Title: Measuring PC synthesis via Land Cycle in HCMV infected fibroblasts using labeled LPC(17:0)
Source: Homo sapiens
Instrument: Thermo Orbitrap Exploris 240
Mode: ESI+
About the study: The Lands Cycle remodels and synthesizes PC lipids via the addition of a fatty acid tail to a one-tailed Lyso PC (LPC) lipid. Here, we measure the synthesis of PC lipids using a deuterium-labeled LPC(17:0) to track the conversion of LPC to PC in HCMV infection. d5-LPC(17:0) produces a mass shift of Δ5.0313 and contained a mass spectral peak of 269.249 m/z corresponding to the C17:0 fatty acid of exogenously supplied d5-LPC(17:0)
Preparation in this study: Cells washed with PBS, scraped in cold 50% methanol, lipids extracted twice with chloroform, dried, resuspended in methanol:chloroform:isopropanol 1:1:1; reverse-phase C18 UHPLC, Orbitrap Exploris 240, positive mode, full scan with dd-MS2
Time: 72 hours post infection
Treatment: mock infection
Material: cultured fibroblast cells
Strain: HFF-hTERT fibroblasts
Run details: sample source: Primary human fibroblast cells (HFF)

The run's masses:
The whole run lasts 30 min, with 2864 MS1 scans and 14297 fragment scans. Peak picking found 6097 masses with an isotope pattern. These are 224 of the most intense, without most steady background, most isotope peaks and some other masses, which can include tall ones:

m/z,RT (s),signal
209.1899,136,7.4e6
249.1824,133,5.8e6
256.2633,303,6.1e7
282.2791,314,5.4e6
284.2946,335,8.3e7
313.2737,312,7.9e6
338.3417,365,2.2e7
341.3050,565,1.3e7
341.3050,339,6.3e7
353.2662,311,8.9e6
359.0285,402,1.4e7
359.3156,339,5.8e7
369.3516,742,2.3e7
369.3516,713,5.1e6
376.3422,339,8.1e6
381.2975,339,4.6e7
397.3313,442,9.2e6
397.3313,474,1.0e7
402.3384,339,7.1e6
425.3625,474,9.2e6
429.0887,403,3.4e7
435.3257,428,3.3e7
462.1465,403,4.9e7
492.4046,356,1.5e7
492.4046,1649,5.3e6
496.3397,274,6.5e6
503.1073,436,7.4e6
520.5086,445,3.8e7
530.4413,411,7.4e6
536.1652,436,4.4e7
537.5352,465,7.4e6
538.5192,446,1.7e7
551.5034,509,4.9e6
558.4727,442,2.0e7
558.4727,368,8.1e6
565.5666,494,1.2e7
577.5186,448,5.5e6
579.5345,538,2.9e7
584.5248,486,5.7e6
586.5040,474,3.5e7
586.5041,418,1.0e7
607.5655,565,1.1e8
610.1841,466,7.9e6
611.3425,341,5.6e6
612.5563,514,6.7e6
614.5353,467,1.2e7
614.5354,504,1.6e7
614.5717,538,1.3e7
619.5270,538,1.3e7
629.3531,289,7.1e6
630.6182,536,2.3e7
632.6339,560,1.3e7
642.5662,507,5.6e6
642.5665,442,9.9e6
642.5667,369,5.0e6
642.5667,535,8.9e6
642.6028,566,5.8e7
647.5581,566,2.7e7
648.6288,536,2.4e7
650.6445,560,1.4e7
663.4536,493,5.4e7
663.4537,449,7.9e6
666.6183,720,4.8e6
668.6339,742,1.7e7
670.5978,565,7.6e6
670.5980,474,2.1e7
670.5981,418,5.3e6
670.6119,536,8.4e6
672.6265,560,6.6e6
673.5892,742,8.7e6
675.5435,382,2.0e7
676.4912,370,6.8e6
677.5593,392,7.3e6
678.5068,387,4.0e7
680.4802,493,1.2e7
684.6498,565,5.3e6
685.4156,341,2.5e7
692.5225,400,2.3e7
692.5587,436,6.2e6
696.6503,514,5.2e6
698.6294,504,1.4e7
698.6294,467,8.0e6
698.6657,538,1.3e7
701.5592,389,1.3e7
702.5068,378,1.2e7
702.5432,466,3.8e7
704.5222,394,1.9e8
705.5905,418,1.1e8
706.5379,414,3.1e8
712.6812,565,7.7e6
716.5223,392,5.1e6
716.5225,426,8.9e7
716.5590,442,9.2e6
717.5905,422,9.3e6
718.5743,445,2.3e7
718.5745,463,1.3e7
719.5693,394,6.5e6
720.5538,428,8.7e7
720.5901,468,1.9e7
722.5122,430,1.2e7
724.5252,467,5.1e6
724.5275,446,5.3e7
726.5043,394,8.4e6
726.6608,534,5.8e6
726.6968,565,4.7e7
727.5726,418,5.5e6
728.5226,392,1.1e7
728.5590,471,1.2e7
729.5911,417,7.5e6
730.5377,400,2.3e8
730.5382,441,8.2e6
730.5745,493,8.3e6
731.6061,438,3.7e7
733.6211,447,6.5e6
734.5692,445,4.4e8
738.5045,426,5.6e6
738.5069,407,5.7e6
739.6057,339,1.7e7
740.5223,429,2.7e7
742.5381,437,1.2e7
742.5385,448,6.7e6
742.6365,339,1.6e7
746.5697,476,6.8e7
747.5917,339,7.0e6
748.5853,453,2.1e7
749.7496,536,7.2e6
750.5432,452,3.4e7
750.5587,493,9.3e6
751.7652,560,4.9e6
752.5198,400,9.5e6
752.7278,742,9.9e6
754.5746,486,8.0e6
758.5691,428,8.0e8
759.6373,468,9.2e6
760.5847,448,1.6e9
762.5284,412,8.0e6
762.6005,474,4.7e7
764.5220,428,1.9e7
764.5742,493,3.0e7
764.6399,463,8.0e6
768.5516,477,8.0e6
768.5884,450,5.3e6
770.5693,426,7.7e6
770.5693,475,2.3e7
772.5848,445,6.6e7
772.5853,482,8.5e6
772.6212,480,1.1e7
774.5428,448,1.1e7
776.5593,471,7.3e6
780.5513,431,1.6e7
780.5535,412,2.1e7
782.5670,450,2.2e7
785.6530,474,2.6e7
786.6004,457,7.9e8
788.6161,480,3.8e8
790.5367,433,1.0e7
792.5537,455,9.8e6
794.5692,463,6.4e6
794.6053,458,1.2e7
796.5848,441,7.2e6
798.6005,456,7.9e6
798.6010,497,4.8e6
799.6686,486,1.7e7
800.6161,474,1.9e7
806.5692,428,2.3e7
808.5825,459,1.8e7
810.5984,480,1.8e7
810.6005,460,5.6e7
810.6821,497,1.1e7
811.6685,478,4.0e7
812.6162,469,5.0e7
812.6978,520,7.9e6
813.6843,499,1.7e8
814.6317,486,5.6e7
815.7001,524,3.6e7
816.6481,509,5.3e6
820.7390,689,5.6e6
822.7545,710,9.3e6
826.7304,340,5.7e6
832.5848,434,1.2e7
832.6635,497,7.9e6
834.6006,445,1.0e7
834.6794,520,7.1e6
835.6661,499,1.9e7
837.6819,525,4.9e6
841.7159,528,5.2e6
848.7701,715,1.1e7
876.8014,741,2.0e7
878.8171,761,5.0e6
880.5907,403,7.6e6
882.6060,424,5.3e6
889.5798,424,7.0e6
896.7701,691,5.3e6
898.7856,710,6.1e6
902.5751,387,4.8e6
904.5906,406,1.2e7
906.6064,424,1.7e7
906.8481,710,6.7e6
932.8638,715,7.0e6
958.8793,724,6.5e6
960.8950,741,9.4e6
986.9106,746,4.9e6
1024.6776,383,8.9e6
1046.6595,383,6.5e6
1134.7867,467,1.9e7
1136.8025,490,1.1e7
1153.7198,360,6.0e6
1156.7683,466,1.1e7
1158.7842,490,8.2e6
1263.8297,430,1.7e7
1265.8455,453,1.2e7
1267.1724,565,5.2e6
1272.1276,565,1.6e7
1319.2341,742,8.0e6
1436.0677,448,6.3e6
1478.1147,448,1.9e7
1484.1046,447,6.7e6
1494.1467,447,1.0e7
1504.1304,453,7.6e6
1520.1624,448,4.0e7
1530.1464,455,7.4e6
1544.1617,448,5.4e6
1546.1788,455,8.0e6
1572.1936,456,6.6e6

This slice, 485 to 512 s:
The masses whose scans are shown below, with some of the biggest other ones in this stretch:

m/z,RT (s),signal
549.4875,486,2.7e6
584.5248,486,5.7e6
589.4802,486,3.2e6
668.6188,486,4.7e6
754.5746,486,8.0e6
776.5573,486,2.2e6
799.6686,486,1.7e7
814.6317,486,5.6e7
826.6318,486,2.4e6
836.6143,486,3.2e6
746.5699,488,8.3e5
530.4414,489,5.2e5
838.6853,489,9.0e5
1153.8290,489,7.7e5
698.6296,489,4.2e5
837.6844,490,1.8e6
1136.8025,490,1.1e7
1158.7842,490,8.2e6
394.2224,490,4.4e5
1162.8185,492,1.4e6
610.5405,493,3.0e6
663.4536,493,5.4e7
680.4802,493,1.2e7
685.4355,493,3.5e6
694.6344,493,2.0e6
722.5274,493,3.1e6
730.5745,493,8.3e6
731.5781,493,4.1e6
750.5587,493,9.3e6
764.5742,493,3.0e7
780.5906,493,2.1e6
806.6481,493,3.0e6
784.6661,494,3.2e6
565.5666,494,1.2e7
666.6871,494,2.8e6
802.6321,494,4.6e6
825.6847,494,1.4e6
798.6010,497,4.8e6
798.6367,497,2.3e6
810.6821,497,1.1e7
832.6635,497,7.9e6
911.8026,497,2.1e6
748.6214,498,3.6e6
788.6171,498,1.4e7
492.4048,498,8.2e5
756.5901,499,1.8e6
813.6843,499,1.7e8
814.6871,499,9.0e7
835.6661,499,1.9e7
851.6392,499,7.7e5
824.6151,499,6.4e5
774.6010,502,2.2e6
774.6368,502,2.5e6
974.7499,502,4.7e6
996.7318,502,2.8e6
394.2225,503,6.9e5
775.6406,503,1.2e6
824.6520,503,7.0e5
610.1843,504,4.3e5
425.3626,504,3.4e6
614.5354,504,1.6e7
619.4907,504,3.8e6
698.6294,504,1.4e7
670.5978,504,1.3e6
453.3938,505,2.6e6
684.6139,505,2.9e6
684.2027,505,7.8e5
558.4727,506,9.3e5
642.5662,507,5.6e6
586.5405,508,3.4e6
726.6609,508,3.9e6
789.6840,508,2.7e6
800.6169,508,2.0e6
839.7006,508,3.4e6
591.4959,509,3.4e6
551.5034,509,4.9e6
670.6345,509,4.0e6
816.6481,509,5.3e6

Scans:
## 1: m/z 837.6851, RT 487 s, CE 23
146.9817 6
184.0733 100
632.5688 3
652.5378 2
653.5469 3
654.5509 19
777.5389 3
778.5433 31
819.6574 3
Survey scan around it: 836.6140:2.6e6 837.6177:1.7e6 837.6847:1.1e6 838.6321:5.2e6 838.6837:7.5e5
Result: Probably SM 44:4;O2, C49H93N2O6P, as [M+H]+. The spectrum may be mixed.

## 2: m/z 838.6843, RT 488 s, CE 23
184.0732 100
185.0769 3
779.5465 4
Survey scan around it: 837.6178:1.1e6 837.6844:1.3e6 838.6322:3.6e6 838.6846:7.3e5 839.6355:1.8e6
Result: Probably SM 44:4;O2, C49H93N2O6P, as [M+H]+. What was isolated is the M+1 isotope of that ion. The spectrum may be mixed.

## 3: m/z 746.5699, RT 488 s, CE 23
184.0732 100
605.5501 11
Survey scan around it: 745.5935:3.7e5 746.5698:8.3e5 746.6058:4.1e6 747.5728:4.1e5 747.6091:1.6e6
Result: Ion formula probably C41H81NO8P+. Likely class: Glycerophospholipids. The spectrum may be mixed.

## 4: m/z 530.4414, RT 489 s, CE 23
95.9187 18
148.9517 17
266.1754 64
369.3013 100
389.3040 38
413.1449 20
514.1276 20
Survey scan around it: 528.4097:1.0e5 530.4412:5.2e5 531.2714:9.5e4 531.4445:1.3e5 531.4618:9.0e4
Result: Ion formula probably C30H60NO6+.

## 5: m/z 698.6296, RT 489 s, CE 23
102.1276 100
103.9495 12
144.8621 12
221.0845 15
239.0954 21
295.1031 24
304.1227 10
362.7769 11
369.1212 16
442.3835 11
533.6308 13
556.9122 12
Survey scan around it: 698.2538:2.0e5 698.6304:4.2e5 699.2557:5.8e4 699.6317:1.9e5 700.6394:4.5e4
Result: Ion formula probably C42H84NO6+. This scan alone may not settle the call.

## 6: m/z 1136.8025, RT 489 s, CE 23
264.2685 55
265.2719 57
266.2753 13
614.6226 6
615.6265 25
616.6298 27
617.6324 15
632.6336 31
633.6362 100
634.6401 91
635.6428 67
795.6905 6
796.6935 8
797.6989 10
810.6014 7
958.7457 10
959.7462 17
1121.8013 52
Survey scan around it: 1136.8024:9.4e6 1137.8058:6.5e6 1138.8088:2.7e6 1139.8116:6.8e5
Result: Composition C60H114NO18+; not identified further.

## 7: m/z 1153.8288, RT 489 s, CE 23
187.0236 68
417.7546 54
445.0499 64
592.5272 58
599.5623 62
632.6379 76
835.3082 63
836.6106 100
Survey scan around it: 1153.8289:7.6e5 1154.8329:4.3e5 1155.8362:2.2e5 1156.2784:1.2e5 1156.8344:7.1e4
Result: Ion formula probably C60H117N2O18+. Much of the strong signal is not assigned to this ion.

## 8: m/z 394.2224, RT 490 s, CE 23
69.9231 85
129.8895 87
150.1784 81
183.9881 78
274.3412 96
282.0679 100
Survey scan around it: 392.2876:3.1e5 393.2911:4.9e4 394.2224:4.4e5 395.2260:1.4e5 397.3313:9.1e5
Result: Ion formula probably C21H32NO6+. This scan alone may not settle the call.

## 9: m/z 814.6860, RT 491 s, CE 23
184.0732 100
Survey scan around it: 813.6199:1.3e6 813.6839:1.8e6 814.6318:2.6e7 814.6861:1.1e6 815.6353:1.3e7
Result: Probably SM 42:2;O2, C47H93N2O6P, as [M+H]+. What was isolated is the M+1 isotope of that ion. The spectrum may be mixed.

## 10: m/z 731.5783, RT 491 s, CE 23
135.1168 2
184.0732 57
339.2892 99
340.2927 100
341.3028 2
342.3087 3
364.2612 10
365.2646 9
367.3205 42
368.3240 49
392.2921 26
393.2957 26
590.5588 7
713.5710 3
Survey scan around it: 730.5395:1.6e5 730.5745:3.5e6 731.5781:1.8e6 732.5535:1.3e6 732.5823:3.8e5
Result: Composition C41H81NO7P+; not identified further. Likely class: Glycerophospholipids. What was isolated is the M+1 isotope of that ion.

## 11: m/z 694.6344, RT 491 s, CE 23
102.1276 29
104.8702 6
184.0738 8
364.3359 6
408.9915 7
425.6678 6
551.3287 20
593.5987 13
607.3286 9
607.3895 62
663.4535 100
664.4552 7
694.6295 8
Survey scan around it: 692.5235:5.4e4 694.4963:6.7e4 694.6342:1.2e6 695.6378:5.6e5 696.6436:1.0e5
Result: Ion formula probably C43H84NO5+. This scan alone may not settle the call. Much of the strong signal is not assigned to this ion.

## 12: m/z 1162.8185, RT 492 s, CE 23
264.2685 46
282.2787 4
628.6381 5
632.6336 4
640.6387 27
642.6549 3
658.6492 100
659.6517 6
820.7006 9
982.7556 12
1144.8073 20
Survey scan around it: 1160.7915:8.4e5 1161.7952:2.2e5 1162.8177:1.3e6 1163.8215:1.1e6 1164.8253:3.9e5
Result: Ion C62H116NO18+, likely [M+H]+ of C62H115NO18; structure open.
Ranked candidates for C62H115NO18 [M+H]+: CCCCCCCCC=CCCCCCCCCCCCCCCCC(=O)NC(COC1OC(CO)C(OC2OC(CO)C(OC3OC(CO)C(O)C(O)C3O)C(O)C2O)C(O)C1O)C(O)C=CCCCCCCCCCCCCC, p=16%; iGb3Cer d18:1/26:1, CCCCCCCCC=CCCCCCCCCCCCCCCCC(=O)NC(COC1OC(CO)C(OC2OC(CO)C(O)C(OC3OC(CO)C(O)C(O)C3O)C2O)C(O)C1O)C(O)C=CCCCCCCCCCCCCC, p=3%; CCCCCC=CCCC=CC(O)C(COC1OC(CO)C(OC2OC(CO)C(OC3OC(CO)C(O)C(O)C3O)C(O)C2O)C(O)C1O)NC(=O)CCCCCCCCCCCCCCCCCCCCCCCCCCCCC, p=3%; other, p=78%

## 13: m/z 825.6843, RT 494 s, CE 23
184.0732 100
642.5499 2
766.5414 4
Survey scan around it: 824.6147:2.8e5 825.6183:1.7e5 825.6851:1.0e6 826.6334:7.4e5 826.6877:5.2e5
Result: Ion formula probably C48H94N2O6P+.

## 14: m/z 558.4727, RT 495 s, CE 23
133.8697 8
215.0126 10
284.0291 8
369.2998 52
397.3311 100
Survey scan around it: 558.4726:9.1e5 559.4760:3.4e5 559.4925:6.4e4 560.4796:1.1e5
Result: Ion formula probably C32H64NO6+.

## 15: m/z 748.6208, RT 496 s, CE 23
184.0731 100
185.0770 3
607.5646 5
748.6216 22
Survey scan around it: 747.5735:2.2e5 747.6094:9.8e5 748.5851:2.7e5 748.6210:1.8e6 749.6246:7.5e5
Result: Ion C42H87NO7P+, likely [M+H]+ of C42H86NO7P; structure open.

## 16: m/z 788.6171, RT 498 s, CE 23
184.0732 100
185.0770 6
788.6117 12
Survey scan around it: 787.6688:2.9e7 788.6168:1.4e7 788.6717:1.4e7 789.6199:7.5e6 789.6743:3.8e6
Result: Probably PC 36:1, C44H86NO8P, as [M+H]+.

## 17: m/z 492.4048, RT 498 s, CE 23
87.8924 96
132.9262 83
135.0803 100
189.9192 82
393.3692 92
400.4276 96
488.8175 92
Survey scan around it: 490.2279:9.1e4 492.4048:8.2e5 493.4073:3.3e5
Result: Ion formula probably C30H54NO4+. This scan alone may not settle the call. Much of the strong signal is not assigned to this ion.

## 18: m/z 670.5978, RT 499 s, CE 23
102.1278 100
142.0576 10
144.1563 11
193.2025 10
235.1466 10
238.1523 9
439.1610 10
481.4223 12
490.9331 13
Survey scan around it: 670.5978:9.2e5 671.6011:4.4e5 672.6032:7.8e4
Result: Composition C40H80NO6+; not identified further. This scan alone may not settle the call.

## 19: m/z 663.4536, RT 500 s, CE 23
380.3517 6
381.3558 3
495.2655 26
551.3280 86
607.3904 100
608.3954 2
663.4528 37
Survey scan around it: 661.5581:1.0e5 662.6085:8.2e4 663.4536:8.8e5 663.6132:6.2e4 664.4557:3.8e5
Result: Likely Tris(2,4-di-tert-butylphenyl)phosphate, CC(C)(C)c1ccc(OP(=O)(Oc2ccc(C(C)(C)C)cc2C(C)(C)C)Oc2ccc(C(C)(C)C)cc2C(C)(C)C)c(C(C)(C)C)c1 (C42H63O4P, [M+H]+). Likely class: Organic phosphoric acids and derivatives.
Ranked candidates for C42H63O4P [M+H]+: Tris(2,4-di-tert-butylphenyl)phosphate, CC(C)(C)c1ccc(OP(=O)(Oc2ccc(C(C)(C)C)cc2C(C)(C)C)Oc2ccc(C(C)(C)C)cc2C(C)(C)C)c(C(C)(C)C)c1, p=78%; other, p=22%

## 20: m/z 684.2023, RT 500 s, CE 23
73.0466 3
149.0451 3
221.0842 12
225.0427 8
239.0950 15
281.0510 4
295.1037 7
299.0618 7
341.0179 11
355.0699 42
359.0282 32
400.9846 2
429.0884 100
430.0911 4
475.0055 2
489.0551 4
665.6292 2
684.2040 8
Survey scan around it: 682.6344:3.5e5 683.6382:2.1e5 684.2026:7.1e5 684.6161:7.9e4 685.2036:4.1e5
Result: Reads as siloxane background ion.

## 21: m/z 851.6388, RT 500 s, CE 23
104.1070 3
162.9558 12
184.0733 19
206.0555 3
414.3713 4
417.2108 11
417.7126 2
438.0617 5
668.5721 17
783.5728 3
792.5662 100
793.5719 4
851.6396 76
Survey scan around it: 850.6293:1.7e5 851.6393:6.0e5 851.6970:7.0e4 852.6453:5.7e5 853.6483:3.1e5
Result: Ion formula probably C47H93KN2O6P+. Another ion of the same compound would help confirm this.

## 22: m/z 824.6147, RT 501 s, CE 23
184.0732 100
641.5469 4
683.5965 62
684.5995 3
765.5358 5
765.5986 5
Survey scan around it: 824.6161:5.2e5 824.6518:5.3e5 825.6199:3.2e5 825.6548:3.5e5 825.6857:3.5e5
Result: Composition C47H87NO8P+; not identified further. Likely class: Glycerophospholipids. This scan alone may not settle the call. The spectrum may be mixed.

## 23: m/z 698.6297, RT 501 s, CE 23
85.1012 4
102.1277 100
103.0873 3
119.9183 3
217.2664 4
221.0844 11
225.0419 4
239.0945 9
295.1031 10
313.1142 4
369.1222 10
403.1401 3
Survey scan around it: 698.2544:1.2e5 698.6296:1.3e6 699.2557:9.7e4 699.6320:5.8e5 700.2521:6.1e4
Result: Ion formula probably C42H84NO6+. This scan alone may not settle the call.

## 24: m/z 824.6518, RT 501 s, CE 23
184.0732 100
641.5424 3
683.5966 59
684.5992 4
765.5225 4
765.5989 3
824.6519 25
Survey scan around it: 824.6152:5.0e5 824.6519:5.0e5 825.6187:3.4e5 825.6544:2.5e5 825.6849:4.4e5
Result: Ion C48H91NO7P+, likely [M+H]+ of C48H90NO7P; structure open. The spectrum may be mixed.

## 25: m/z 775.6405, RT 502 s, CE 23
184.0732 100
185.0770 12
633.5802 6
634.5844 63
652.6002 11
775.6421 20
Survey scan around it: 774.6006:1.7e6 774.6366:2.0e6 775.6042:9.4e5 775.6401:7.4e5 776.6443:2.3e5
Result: Probably PC O-36:1, C44H88NO7P, as [M+H]+. What was isolated is the M+1 isotope of that ion. The spectrum may be mixed.

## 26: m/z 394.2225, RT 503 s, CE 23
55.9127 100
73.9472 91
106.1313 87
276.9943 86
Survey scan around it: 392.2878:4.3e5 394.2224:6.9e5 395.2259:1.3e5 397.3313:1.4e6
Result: Ion formula probably C21H32NO6+. This scan alone may not settle the call.

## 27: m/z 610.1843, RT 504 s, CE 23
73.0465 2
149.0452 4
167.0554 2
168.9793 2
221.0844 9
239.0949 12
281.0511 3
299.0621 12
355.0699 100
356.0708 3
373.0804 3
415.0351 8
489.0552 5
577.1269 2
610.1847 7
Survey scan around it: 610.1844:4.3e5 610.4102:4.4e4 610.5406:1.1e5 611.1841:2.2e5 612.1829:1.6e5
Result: Reads as siloxane background ion.

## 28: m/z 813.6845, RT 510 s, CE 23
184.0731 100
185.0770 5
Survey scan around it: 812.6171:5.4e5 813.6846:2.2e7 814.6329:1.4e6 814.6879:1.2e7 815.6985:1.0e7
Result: Elutes with scan 21, and the two masses fit one molecule, C47H93N2O6P, as [M+K]+ there and [M+H]+ here. [M+H]+ of SM 42:2;O2, C47H93N2O6P.

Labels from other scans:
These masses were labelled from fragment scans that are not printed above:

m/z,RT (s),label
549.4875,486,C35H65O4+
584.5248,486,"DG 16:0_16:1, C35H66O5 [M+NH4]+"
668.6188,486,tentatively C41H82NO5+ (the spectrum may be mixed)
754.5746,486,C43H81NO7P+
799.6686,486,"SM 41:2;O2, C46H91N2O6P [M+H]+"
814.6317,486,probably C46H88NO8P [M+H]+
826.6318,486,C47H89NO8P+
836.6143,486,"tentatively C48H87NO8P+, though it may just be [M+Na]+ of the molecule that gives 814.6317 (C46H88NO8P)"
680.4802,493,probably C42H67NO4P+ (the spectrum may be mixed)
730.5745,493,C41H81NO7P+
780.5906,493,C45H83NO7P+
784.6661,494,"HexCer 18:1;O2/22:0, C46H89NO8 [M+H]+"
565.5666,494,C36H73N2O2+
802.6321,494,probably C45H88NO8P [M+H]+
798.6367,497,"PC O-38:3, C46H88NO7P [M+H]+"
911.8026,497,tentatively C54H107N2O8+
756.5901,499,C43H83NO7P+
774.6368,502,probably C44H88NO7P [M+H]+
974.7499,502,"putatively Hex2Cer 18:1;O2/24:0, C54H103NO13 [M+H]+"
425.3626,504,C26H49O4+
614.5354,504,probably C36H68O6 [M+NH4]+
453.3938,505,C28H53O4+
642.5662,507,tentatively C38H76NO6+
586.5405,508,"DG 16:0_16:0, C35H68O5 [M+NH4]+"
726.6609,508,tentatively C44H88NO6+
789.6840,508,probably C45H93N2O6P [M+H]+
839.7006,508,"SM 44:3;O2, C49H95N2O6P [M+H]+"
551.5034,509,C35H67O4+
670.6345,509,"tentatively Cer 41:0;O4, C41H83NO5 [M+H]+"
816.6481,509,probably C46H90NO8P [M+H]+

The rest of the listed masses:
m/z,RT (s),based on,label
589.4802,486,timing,probably [M+Na]+ of the molecule that gives 584.5248 (DG 16:0_16:1)
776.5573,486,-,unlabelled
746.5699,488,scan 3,tentatively C41H81NO8P+ (the spectrum may be mixed)
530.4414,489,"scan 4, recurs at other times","tentatively C30H60NO6+ (perhaps background, or a peak's tail)"
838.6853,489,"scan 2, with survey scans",probably an isotope peak of 837.6844
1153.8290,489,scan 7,tentatively C60H117N2O18+ (the spectrum may be mixed)
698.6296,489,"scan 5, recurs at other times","tentatively C42H84NO6+ (perhaps background, or a peak's tail)"
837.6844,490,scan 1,"likely SM 44:4;O2, C49H93N2O6P [M+H]+ (the spectrum may be mixed)"
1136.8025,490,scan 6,probably C60H114NO18+
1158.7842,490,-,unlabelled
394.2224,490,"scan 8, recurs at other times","tentatively C21H32NO6+ (perhaps background, or a peak's tail)"
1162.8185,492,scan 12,probably C62H115NO18 [M+H]+
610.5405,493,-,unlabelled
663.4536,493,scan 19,"likely Tris(2,4-di-tert-butylphenyl)phosphate, C42H63O4P [M+H]+, usually a lab contaminant"
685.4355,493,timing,"probably [M+Na]+ of the molecule that gives 663.4536 (likely Tris(2,4-di-tert-butylphenyl)phosphate), usually a lab contaminant"
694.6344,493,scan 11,tentatively C43H84NO5+ (the spectrum may be mixed)
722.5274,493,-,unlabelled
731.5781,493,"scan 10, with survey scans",probably an isotope peak of 730.5745
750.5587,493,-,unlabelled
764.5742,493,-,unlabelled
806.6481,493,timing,probably [M+Na]+ of the molecule that gives 784.6661 (HexCer 18:1;O2/22:0)
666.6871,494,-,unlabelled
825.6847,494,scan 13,tentatively C48H94N2O6P+
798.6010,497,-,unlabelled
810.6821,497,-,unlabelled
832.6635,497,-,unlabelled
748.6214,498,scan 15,probably C42H86NO7P [M+H]+
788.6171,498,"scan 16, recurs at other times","likely PC 36:1, C44H86NO8P [M+H]+ (perhaps background, or a peak's tail)"
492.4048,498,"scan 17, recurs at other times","tentatively C30H54NO4+ (the spectrum may be mixed) (perhaps background, or a peak's tail)"
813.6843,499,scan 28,"SM 42:2;O2, C47H93N2O6P [M+H]+"
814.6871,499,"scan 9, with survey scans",probably an isotope peak of 813.6843
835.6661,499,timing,probably [M+Na]+ of the molecule that gives 813.6843 (SM 42:2;O2)
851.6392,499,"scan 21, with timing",probably [M+K]+ of the molecule that gives 813.6843 (SM 42:2;O2)
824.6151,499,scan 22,probably C47H87NO8P+ (the spectrum may be mixed)
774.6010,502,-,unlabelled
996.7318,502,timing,probably [M+Na]+ of the molecule that gives 974.7499 (putatively Hex2Cer 18:1;O2/24:0)
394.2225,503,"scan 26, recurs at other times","tentatively C21H32NO6+ (perhaps background, or a peak's tail)"
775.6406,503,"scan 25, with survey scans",probably an isotope peak of 774.6368
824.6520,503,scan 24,probably C48H90NO7P [M+H]+ (the spectrum may be mixed)
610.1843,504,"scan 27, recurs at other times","probably a siloxane background ion (perhaps background, or a peak's tail)"
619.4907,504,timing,probably [M+Na]+ of the molecule that gives 614.5354 (C36H68O6)
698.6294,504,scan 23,tentatively C42H84NO6+
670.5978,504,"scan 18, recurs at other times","probably C40H80NO6+ (perhaps background, or a peak's tail)"
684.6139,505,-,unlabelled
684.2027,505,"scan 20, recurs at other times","probably a siloxane background ion (perhaps background, or a peak's tail)"
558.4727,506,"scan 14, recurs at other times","tentatively C32H64NO6+ (perhaps background, or a peak's tail)"
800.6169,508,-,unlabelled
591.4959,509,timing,probably [M+Na]+ of the molecule that gives 586.5405 (DG 16:0_16:0)

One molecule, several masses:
- At 486 s, 2 masses probably come from one molecule, DG 16:0_16:1 (C35H66O5): 584.5248 [M+NH4]+ and 589.4802 [M+Na]+.
- At 493 s, 2 masses probably come from one molecule, likely Tris(2,4-di-tert-butylphenyl)phosphate (C42H63O4P), usually a lab contaminant: 663.4536 [M+H]+ and 685.4355 [M+Na]+.
- At 494 s, 2 masses probably come from one molecule, HexCer 18:1;O2/22:0 (C46H89NO8): 784.6661 [M+H]+ and 806.6481 [M+Na]+.
- At 499 s, 3 masses probably come from one molecule, SM 42:2;O2 (C47H93N2O6P): 813.6843 [M+H]+, 835.6661 [M+Na]+ and 851.6392 [M+K]+.
- At 502 s, 2 masses probably come from one molecule, putatively Hex2Cer 18:1;O2/24:0 (C54H103NO13): 974.7499 [M+H]+ and 996.7318 [M+Na]+.
- At 504 s, 2 masses probably come from one molecule, C36H68O6: 614.5354 [M+NH4]+ and 619.4907 [M+Na]+.
- At 508 s, 2 masses probably come from one molecule, DG 16:0_16:0 (C35H68O5): 586.5405 [M+NH4]+ and 591.4959 [M+Na]+.